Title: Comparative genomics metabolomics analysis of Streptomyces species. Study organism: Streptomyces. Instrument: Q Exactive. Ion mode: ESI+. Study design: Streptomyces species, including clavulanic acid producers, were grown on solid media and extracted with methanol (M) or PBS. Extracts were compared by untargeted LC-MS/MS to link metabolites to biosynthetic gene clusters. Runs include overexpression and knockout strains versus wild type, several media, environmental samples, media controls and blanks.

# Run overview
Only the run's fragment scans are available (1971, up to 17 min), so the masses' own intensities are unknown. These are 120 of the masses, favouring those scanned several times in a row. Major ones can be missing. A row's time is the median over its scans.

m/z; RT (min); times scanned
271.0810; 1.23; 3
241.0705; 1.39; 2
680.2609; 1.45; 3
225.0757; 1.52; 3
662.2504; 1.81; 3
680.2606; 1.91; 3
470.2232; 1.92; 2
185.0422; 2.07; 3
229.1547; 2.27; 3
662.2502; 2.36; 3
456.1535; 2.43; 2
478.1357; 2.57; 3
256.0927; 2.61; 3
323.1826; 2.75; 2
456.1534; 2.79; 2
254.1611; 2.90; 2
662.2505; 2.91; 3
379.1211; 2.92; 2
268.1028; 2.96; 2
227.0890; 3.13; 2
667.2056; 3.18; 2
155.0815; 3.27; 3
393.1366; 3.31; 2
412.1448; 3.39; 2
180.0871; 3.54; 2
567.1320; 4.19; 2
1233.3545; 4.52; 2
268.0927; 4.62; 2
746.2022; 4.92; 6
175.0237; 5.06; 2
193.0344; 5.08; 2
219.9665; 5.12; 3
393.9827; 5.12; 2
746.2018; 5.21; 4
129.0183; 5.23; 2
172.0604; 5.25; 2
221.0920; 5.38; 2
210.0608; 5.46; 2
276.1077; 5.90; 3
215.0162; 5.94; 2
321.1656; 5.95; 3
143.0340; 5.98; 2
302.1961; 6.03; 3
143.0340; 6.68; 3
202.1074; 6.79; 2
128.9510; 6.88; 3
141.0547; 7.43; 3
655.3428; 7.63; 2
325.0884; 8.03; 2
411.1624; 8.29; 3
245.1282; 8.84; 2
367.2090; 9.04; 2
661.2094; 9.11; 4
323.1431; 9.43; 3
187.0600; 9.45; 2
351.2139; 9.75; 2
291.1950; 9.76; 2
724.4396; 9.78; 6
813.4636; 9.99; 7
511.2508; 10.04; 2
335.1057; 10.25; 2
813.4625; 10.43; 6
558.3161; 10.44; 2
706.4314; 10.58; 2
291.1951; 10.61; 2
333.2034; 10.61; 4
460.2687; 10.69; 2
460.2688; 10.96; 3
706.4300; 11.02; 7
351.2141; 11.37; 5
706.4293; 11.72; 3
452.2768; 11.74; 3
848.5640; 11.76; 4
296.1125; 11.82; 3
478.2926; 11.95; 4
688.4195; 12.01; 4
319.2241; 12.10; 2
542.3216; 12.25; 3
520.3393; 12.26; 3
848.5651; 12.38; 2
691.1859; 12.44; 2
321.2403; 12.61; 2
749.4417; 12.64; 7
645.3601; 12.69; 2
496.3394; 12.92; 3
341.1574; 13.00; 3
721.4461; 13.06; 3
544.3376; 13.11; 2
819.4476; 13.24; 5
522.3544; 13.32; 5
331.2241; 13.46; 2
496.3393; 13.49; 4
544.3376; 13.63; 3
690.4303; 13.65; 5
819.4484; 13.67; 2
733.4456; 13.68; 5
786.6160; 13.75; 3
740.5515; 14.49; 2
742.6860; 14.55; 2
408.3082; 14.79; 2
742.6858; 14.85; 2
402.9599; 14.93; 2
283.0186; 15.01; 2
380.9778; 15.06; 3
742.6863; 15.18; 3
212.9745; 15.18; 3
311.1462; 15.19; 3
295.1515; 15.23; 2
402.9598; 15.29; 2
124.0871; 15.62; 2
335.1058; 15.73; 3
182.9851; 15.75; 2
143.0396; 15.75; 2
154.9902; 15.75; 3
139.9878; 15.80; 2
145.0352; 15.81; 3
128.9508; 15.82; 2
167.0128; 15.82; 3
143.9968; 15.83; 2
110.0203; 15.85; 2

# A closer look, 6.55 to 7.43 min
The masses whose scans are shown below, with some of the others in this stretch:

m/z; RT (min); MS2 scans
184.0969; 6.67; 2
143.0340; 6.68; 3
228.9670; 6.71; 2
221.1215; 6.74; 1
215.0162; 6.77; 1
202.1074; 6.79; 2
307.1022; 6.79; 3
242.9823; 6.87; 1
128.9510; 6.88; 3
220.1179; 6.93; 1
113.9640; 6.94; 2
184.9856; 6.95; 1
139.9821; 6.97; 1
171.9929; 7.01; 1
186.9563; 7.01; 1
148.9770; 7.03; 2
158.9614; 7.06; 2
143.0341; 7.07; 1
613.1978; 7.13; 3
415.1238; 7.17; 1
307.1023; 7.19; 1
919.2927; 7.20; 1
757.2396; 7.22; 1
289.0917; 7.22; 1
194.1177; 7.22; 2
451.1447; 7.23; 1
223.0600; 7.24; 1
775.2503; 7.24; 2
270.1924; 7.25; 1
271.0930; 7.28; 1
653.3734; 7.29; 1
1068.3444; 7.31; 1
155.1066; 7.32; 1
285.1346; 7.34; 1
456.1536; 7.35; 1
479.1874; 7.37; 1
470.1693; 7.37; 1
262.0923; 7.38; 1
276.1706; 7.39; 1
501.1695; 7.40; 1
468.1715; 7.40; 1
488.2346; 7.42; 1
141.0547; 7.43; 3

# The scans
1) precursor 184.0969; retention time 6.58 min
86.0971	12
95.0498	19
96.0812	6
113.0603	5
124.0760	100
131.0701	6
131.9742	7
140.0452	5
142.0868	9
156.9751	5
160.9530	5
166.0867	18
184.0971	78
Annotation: The ion is C9H14NO3+.
Annotated peaks: 184.0971 C9H14NO3+ precursor; 166.0867 C9H12NO2+; 142.0868 C7H12NO2+; 131.0701 C6H11O3+; 124.0760 C7H10NO+; 113.0603 C6H9O2+; 96.0812 C6H10N+; 95.0498 C6H7O+; 86.0971 C5H12N+

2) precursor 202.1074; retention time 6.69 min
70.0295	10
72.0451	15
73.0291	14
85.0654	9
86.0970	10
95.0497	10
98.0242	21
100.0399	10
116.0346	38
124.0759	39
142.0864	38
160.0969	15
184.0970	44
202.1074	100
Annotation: C9H17NO5, seen as [M+H-H2O]+. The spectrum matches pantothenic acid, C(C)(C)(CO)C(O)C(=O)NCCC(=O)O (MSI level 2).
Annotated peaks: 202.1074 C9H16NO4+ precursor; 184.0970 C9H14NO3+; 160.0969 C7H14NO3+; 142.0864 C7H12NO2+; 124.0759 C7H10NO+; 116.0346 C4H6NO3+; 100.0399 C4H6NO2+; 98.0242 C4H4NO2+; 95.0497 C6H7O+; 86.0970 C5H12N+; 85.0654 C5H9O+; 73.0291 C3H5O2+; 72.0451 C3H6NO+; 70.0295 C3H4NO+

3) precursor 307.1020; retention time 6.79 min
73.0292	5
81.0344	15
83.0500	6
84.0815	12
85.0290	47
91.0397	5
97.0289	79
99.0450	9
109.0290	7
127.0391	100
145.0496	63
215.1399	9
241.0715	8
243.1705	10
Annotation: Precursor loses C6H10O5 to 145.0496, C6H12O6 to 127.0391. Low-mass fragments fit 127.0391 C6H7O3+, 109.0290 C6H5O2+, 97.0289 C5H5O2+, 91.0397 C3H7O3+, 85.0290 C4H5O2+.

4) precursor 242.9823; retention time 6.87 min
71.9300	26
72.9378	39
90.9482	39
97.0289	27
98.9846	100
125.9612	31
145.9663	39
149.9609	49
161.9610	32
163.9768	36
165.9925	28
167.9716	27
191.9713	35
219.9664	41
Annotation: Reads as inorganic or metal-containing ion.

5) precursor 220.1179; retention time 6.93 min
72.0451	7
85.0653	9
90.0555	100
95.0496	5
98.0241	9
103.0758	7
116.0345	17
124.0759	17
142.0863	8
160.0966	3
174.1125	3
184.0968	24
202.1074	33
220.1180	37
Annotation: [M+H]+, C9H17NO5, O=C(NCCC(=O)O)C(O)C(C)(C)CO, pantothenic acid [level 2].
Annotated peaks: 220.1180 C9H18NO5+ precursor; 202.1074 C9H16NO4+; 184.0968 C9H14NO3+; 174.1125 C8H16NO3+; 160.0966 C7H14NO3+; 142.0863 C7H12NO2+; 124.0759 C7H10NO+; 116.0345 C4H6NO3+; 103.0758 C5H11O2+; 98.0241 C4H4NO2+; 95.0496 C6H7O+; 90.0555 C3H8NO2+; 85.0653 C5H9O+; 72.0451 C3H6NO+

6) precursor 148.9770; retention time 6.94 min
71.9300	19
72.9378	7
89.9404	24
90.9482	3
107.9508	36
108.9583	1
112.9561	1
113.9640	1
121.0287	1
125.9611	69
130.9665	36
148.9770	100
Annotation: Reads as inorganic or metal-containing ion.

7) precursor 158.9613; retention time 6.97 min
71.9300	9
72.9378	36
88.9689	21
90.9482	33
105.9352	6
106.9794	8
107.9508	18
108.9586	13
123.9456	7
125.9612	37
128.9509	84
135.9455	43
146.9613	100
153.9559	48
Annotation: Reads as salt cluster ion.

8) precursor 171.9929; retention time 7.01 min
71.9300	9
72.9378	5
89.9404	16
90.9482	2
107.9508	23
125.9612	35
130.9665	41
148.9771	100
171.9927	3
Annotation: Reads as inorganic or metal-containing ion.

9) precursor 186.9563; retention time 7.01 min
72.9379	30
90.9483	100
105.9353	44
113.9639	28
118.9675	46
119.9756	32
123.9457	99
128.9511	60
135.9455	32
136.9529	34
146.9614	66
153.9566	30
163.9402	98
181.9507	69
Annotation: Reads as inorganic or metal-containing ion.

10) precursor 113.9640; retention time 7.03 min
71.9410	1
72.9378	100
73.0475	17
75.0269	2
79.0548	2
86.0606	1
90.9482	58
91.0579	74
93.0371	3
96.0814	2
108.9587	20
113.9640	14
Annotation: Likely iron adduct ion: FeC2H4NO+.

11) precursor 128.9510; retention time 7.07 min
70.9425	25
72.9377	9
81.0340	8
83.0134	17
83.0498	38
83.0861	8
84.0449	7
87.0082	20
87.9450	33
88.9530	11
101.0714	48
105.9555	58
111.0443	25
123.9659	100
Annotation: No annotation.

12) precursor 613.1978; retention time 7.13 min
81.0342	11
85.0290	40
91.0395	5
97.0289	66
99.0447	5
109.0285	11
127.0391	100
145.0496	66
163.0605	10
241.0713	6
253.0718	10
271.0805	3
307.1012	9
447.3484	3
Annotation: Best ion formula, uncertain: C24H37O18+.
Annotated peaks: 253.0718 C12H13O6+; 241.0713 C11H13O6+; 163.0605 C6H11O5+; 145.0496 C6H9O4+; 127.0391 C6H7O3+; 109.0285 C6H5O2+; 99.0447 C5H7O2+; 97.0289 C5H5O2+; 91.0395 C3H7O3+; 85.0290 C4H5O2+; 81.0342 C5H5O+

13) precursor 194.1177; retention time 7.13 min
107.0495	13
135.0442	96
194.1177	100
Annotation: The ion is C11H16NO2+.
Annotated peaks: 194.1177 C11H16NO2+ precursor; 135.0442 C8H7O2+; 107.0495 C7H7O+

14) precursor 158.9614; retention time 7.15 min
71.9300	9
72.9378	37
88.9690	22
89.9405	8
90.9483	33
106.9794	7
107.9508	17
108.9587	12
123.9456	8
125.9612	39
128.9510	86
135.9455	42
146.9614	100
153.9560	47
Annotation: Reads as salt cluster ion.

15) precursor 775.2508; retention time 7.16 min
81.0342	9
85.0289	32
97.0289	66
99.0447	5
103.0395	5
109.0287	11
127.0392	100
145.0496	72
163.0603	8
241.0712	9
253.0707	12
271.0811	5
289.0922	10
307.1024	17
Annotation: Best ion formula, uncertain: C30H47O23+.
Chance of each structure: OCC1OC(OC2C3COC2C(O)C(OC2C(O)C(CO)OC(OC4C5COC4C(O)C(O)O5)C2O)O3)C(O)C(OC2OC3COC(C3O)C2O)C1O as [M+H]+ 0.18; OCC1OC(OC2C3COC2C(O)C(OC2C(O)C(CO)OC(OC4C5COC4C(O)C(OC4C(O)C(O)OC(CO)C4O)O5)C2O)O3)C(O)C(O)C1O as [M+H-H2O]+ 0.05; none of these 0.77
Annotated peaks: 307.1024 C12H19O9+; 289.0922 C12H17O8+; 271.0811 C12H15O7+; 253.0707 C12H13O6+; 241.0712 C11H13O6+; 163.0603 C6H11O5+; 145.0496 C6H9O4+; 127.0392 C6H7O3+; 109.0287 C6H5O2+; 103.0395 C4H7O3+; 99.0447 C5H7O2+; 97.0289 C5H5O2+; 85.0289 C4H5O2+; 81.0342 C5H5O+

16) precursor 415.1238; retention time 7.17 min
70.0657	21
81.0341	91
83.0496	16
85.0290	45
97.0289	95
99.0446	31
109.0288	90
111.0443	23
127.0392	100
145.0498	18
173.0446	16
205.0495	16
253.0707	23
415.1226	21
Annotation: Formula only (level 4): ion C18H23O11+; adduct uncertain.
Annotated peaks: 415.1226 C18H23O11+ precursor; 253.0707 C12H13O6+; 205.0495 C11H9O4+; 173.0446 C7H9O5+; 145.0498 C6H9O4+; 127.0392 C6H7O3+; 111.0443 C6H7O2+; 109.0288 C6H5O2+; 99.0446 C5H7O2+; 97.0289 C5H5O2+; 85.0290 C4H5O2+; 83.0496 C5H7O+; 81.0341 C5H5O+

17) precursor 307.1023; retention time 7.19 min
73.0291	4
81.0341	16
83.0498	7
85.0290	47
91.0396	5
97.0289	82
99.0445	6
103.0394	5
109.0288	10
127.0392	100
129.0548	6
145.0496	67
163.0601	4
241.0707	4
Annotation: Level 3: related to the [M+H-H2O]+ ion of Turanose, OCC1OC(OC2C(O)C(O)COC2(O)CO)C(O)C(O)C1O, with -H2O (-18.0106 Da). That gives C12H19O9+. The scaffold is a hypothesis.
Annotated peaks: 241.0707 C11H13O6+; 163.0601 C6H11O5+; 145.0496 C6H9O4+; 127.0392 C6H7O3+; 109.0288 C6H5O2+; 103.0394 C4H7O3+; 99.0445 C5H7O2+; 97.0289 C5H5O2+; 91.0396 C3H7O3+; 85.0290 C4H5O2+; 81.0341 C5H5O+; 73.0291 C3H5O2+

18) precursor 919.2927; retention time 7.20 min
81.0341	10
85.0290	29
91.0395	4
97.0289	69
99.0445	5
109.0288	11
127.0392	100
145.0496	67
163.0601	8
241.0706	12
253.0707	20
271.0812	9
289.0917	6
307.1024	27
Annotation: Best ion formula, uncertain: C36H55O27+.
Annotated peaks: 307.1024 C12H19O9+; 289.0917 C12H17O8+; 271.0812 C12H15O7+; 253.0707 C12H13O6+; 241.0706 C11H13O6+; 163.0601 C6H11O5+; 145.0496 C6H9O4+; 127.0392 C6H7O3+; 109.0288 C6H5O2+; 99.0445 C5H7O2+; 97.0289 C5H5O2+; 85.0290 C4H5O2+; 81.0341 C5H5O+

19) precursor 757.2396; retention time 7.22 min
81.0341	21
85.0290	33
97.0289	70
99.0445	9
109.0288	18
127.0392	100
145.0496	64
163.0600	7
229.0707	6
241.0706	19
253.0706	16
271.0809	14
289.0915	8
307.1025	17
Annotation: Best ion formula, uncertain: C30H45O22+.
Chance of each structure for C30H46O23 [M+H-H2O]+: OCC1OC(OC2C3COC2C(O)C(OC2C(O)C(CO)OC(OC4C5COC4C(O)C(O)O5)C2O)O3)C(O)C(OC2OC3COC(C3O)C2O)C1O 0.11; none of these 0.89
Annotated peaks: 307.1025 C12H19O9+; 253.0706 C12H13O6+; 241.0706 C11H13O6+; 229.0707 C10H13O6+; 163.0600 C6H11O5+; 145.0496 C6H9O4+; 127.0392 C6H7O3+; 109.0288 C6H5O2+; 99.0445 C5H7O2+; 97.0289 C5H5O2+; 85.0290 C4H5O2+; 81.0341 C5H5O+

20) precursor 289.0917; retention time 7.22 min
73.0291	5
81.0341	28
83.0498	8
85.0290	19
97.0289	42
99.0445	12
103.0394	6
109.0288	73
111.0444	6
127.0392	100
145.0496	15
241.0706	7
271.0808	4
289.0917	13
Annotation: The ion is C12H17O8+.
Annotated peaks: 289.0917 C12H17O8+ precursor; 241.0706 C11H13O6+; 145.0496 C6H9O4+; 127.0392 C6H7O3+; 111.0444 C6H7O2+; 109.0288 C6H5O2+; 103.0394 C4H7O3+; 99.0445 C5H7O2+; 97.0289 C5H5O2+; 85.0290 C4H5O2+; 83.0498 C5H7O+; 81.0341 C5H5O+; 73.0291 C3H5O2+

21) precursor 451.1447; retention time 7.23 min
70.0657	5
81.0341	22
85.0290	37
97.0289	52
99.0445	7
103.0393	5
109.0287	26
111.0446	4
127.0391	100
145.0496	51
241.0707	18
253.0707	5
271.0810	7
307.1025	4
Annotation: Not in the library, but it fragments like Licoagroside B (Cc1occc(=O)c1OC1OC(COC(=O)CC(C)(O)CC(=O)O)C(O)C(O)C1O) offset by +18.0106 = +H2O. That gives C18H27O13+. The formula is firmer than the structure.
Annotated peaks: 307.1025 C12H19O9+; 145.0496 C6H9O4+; 127.0391 C6H7O3+; 109.0287 C6H5O2+; 103.0393 C4H7O3+; 99.0445 C5H7O2+; 97.0289 C5H5O2+; 85.0290 C4H5O2+; 81.0341 C5H5O+

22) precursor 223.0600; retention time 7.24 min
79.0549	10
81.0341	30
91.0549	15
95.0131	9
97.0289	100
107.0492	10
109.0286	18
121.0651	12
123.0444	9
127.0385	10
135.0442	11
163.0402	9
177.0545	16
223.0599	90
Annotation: The ion is C11H11O5+.
Annotated peaks: 223.0599 C11H11O5+ precursor; 177.0545 C10H9O3+; 163.0402 C9H7O3+; 135.0442 C8H7O2+; 127.0385 C6H7O3+; 123.0444 C7H7O2+; 121.0651 C8H9O+; 109.0286 C6H5O2+; 107.0492 C7H7O+; 97.0289 C5H5O2+; 95.0131 C5H3O2+; 91.0549 C7H7+; 81.0341 C5H5O+; 79.0549 C6H7+

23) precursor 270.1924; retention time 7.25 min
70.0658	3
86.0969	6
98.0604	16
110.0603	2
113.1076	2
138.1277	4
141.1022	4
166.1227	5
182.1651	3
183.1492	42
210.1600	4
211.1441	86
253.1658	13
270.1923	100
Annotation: Likely formula C12H23N5O2 ([M+H]+, ion C12H24N5O2+).
Chance of each structure for C12H23N5O2 [M+H]+: cyclo(L-Leu-Arg), CC(C)CC1NC(=O)C(CCCNC(=N)N)NC1=O 0.44; CCC(C)C1NC(=O)C(CCCNC(=N)N)NC1=O (in silico) 0.07; none of these 0.49
Annotated peaks: 270.1923 C12H24N5O2+ precursor; 253.1658 C12H21N4O2+; 211.1441 C11H19N2O2+; 210.1600 C11H20N3O+; 183.1492 C10H19N2O+; 166.1227 C10H16NO+; 141.1022 C7H13N2O+; 138.1277 C9H16N+; 98.0604 C5H8NO+; 86.0969 C5H12N+

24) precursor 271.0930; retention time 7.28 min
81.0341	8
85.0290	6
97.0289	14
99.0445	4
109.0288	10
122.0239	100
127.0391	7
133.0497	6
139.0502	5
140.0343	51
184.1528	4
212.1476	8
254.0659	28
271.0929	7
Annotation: Likely formula C11H14N2O6 ([M+H]+, ion C11H15N2O6+).
Annotated peaks: 271.0929 C11H15N2O6+ precursor; 254.0659 C11H12NO6+; 140.0343 C6H6NO3+; 139.0502 C6H7N2O2+; 133.0497 C5H9O4+; 127.0391 C6H7O3+; 122.0239 C6H4NO2+; 109.0288 C6H5O2+; 97.0289 C5H5O2+; 85.0290 C4H5O2+; 81.0341 C5H5O+

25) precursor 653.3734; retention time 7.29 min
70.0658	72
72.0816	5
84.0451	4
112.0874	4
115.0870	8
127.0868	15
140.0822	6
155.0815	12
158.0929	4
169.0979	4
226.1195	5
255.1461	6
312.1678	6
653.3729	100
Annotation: Low-mass fragments fit 169.0979 C8H13N2O2+, 158.0929 C6H12N3O2+, 155.0815 C7H11N2O2+, 140.0822 C6H10N3O+, 127.0868 C6H11N2O+, 115.0870 C5H11N2O+, 112.0874 C5H10N3+, 84.0451 C4H6NO+, 70.0658 C4H8N+.

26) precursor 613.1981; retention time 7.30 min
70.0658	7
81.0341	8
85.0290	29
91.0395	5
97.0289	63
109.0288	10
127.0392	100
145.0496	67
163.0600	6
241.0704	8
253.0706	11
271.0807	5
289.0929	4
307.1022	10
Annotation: Best ion formula, uncertain: C24H37O18+.
Annotated peaks: 253.0706 C12H13O6+; 241.0704 C11H13O6+; 163.0600 C6H11O5+; 145.0496 C6H9O4+; 127.0392 C6H7O3+; 109.0288 C6H5O2+; 97.0289 C5H5O2+; 91.0395 C3H7O3+; 85.0290 C4H5O2+; 81.0341 C5H5O+

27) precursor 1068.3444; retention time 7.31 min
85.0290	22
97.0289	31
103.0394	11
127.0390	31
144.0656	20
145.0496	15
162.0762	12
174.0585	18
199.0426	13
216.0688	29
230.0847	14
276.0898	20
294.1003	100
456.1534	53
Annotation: Low-mass fragments fit 145.0496 C6H9O4+, 144.0656 C6H10NO3+, 127.0390 C6H7O3+, 103.0394 C4H7O3+, 97.0289 C5H5O2+, 85.0290 C4H5O2+.

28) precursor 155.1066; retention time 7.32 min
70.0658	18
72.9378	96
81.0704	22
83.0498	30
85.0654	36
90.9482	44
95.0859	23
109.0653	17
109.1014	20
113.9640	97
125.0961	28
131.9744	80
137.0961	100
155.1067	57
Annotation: Precursor loses H2O to 137.0961, CH2O to 125.0961, CH2O2 to 109.1014, C2H4O2 to 95.0859. Low-mass fragments fit 137.0961 C9H13O+, 125.0961 C8H13O+, 109.1014 C8H13+, 109.0653 C7H9O+, 95.0859 C7H11+, 85.0654 C5H9O+, 83.0498 C5H7O+, 81.0704 C6H9+.

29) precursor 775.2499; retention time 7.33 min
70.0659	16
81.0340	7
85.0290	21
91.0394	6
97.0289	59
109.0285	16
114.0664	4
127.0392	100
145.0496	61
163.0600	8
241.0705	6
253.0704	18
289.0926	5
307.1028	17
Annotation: Low-mass fragments fit 127.0392 C6H7O3+, 109.0285 C6H5O2+, 97.0289 C5H5O2+, 91.0394 C3H7O3+, 85.0290 C4H5O2+, 81.0340 C5H5O+.

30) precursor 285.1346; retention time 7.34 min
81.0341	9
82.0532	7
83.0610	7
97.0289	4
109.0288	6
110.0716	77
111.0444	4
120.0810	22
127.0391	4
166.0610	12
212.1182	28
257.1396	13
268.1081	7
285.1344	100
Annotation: Likely formula C15H16N4O2 ([M+H]+, ion C15H17N4O2+). Class: Carboxylic acids and derivatives.
Chance of each structure: CYCLO(-HIS-PHE), O=C1NC(Cc2cnc[nH]2)C(=O)NC1Cc1ccccc1 as [M+H]+ 0.57; Phe-his, NC(Cc1ccccc1)C(=O)NC(Cc1cnc[nH]1)C(=O)O as [M+H-H2O]+ 0.09; none of these 0.34
Annotated peaks: 285.1344 C15H17N4O2+ precursor; 268.1081 C15H14N3O2+; 257.1396 C14H17N4O+; 212.1182 C13H14N3+; 166.0610 C7H8N3O2+; 120.0810 C8H10N+; 111.0444 C6H7O2+; 110.0716 C5H8N3+; 109.0288 C6H5O2+; 97.0289 C5H5O2+; 83.0610 C4H7N2+; 81.0341 C5H5O+

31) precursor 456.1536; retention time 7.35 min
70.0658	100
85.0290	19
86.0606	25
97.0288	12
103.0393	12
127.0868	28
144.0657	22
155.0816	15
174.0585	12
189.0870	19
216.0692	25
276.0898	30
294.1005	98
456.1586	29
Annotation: Best ion formula, uncertain: C17H30NO11S+.
Annotated peaks: 456.1586 C17H30NO11S+ precursor; 294.1005 C11H20NO6S+; 216.0692 C9H14NO3S+; 174.0585 C7H12NO2S+; 144.0657 C6H10NO3+; 103.0393 C4H7O3+; 97.0288 C5H5O2+; 86.0606 C4H8NO+; 85.0290 C4H5O2+; 70.0658 C4H8N+

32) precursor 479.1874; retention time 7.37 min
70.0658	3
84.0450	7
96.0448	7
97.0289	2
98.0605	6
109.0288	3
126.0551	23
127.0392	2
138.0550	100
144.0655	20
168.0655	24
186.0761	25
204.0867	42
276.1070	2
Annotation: [M+H-H2O]+ of C19H32N2O13; probably (NAG)(NAM)-None, CC(=O)NC1C(OC2C(CO)OC(O)C(NC(C)=O)C2OC(C)C(=O)O)OC(CO)C(O)C1O or a near isomer. Class: Organooxygen compounds.
Chance of each structure: (NAG)(NAM)-None, CC(=O)NC1C(OC2C(CO)OC(O)C(NC(C)=O)C2OC(C)C(=O)O)OC(CO)C(O)C1O as [M+H-H2O]+ 0.24; (NAG)(anNAM)-None, CC(=O)NC1C(OC2C3COC(O3)C(NC(C)=O)C2OC(C)C(=O)O)OC(CO)C(O)C1O as [M+H]+ 0.07; beta-MurNAc-(1->4)-GlcpNAc, CC(=O)NC1C(O)OC(CO)C(OC2OC(CO)C(O)C(OC(C)C(=O)O)C2NC(C)=O)C1O as [M+H-H2O]+ 0.07; CC(=O)NC1C(OC(=O)C(C)OC2C(O)C(CO)OC(O)C2NC(C)=O)OC(CO)C(O)C1O as [M+H-H2O]+ 0.03; none of these 0.59
Annotated peaks: 204.0867 C8H14NO5+; 186.0761 C8H12NO4+; 168.0655 C8H10NO3+; 144.0655 C6H10NO3+; 138.0550 C7H8NO2+; 126.0551 C6H8NO2+; 98.0605 C5H8NO+; 96.0448 C5H6NO+; 84.0450 C4H6NO+

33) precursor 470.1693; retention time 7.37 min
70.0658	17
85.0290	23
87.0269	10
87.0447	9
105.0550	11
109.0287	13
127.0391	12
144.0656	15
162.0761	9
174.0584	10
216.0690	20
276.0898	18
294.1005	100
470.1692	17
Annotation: Low-mass fragments fit 144.0656 C6H10NO3+, 127.0391 C6H7O3+, 109.0287 C6H5O2+, 105.0550 C4H9O3+, 87.0447 C4H7O2+, 85.0290 C4H5O2+.

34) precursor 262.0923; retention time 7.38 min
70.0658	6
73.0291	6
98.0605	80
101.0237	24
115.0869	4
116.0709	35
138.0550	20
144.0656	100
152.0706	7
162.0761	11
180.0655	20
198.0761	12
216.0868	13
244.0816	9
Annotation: [M+H]+ of C10H15NO7, probably 2-(3-carboxypropanoylamino)hexanedioic acid, O=C(O)CCCC(NC(=O)CCC(=O)O)C(=O)O. Class: Carboxylic acids and derivatives.
Chance of each structure for C10H15NO7 [M+H]+: 2-(3-carboxypropanoylamino)hexanedioic acid, O=C(O)CCCC(NC(=O)CCC(=O)O)C(=O)O 0.74; none of these 0.26
Annotated peaks: 244.0816 C10H14NO6+; 216.0868 C9H14NO5+; 198.0761 C9H12NO4+; 180.0655 C9H10NO3+; 162.0761 C6H12NO4+; 152.0706 C8H10NO2+; 144.0656 C6H10NO3+; 138.0550 C7H8NO2+; 116.0709 C5H10NO2+; 101.0237 C4H5O3+; 98.0605 C5H8NO+; 73.0291 C3H5O2+; 70.0658 C4H8N+

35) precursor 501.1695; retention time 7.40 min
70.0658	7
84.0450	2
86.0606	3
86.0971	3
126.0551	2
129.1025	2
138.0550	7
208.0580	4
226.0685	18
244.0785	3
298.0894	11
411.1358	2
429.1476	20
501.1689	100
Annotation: The ion is C19H30N2NaO12+.
Annotated peaks: 501.1689 C19H30N2NaO12+ precursor; 226.0685 C8H13NNaO5+; 208.0580 C8H11NNaO4+; 138.0550 C7H8NO2+; 129.1025 C6H13N2O+; 126.0551 C6H8NO2+; 86.0971 C5H12N+; 86.0606 C4H8NO+; 84.0450 C4H6NO+; 70.0658 C4H8N+

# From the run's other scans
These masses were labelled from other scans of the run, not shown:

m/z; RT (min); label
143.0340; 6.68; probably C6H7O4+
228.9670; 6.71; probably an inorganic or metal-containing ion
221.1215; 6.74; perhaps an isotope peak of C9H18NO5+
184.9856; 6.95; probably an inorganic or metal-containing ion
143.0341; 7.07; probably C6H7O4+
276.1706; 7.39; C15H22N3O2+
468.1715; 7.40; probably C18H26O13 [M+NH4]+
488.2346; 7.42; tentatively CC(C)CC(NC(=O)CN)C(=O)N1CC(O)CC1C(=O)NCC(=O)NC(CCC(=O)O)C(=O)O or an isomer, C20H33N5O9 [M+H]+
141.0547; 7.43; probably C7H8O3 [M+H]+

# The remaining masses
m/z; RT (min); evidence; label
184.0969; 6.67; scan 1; C9H14NO3+
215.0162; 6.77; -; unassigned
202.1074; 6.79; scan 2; putatively pantothenic acid, C9H17NO5 [M+H-H2O]+
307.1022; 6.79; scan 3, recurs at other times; unassigned (perhaps background, or a peak's tail)
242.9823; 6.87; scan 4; probably an inorganic or metal-containing ion
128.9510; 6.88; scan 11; unassigned
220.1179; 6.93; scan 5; putatively pantothenic acid, C9H17NO5 [M+H]+
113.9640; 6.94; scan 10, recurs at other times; probably an iron adduct ion (perhaps background, or a peak's tail)
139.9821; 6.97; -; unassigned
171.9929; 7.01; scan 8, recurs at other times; probably an inorganic or metal-containing ion (perhaps background, or a peak's tail)
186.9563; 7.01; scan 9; probably an inorganic or metal-containing ion
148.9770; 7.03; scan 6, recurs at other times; probably an inorganic or metal-containing ion (perhaps background, or a peak's tail)
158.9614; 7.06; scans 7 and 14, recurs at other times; probably a salt cluster ion (perhaps background, or a peak's tail)
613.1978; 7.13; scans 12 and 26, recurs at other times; tentatively C24H37O18+ (perhaps background, or a peak's tail)
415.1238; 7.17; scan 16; C18H23O11+
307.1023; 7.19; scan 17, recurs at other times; C12H19O9+ (perhaps background, or a peak's tail)
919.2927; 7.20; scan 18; tentatively C36H55O27+
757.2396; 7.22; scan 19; tentatively C30H45O22+
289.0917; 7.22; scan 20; C12H17O8+
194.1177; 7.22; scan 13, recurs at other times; C11H16NO2+ (perhaps background, or a peak's tail)
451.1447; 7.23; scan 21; C18H27O13+
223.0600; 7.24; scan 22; C11H11O5+
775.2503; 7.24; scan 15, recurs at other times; tentatively C30H47O23+ (perhaps background, or a peak's tail)
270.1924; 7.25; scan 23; probably C12H23N5O2 [M+H]+
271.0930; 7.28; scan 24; probably C11H14N2O6 [M+H]+
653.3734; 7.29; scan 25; unassigned
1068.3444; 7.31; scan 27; unassigned
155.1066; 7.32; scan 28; unassigned
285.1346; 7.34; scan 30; probably C15H16N4O2 [M+H]+
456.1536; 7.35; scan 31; tentatively C17H30NO11S+
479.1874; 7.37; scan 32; likely (NAG)(NAM)-None or an isomer, C19H32N2O13 [M+H-H2O]+
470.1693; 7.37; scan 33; unassigned
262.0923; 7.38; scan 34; likely 2-(3-carboxypropanoylamino)hexanedioic acid, C10H15NO7 [M+H]+
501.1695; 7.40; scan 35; C19H30N2NaO12+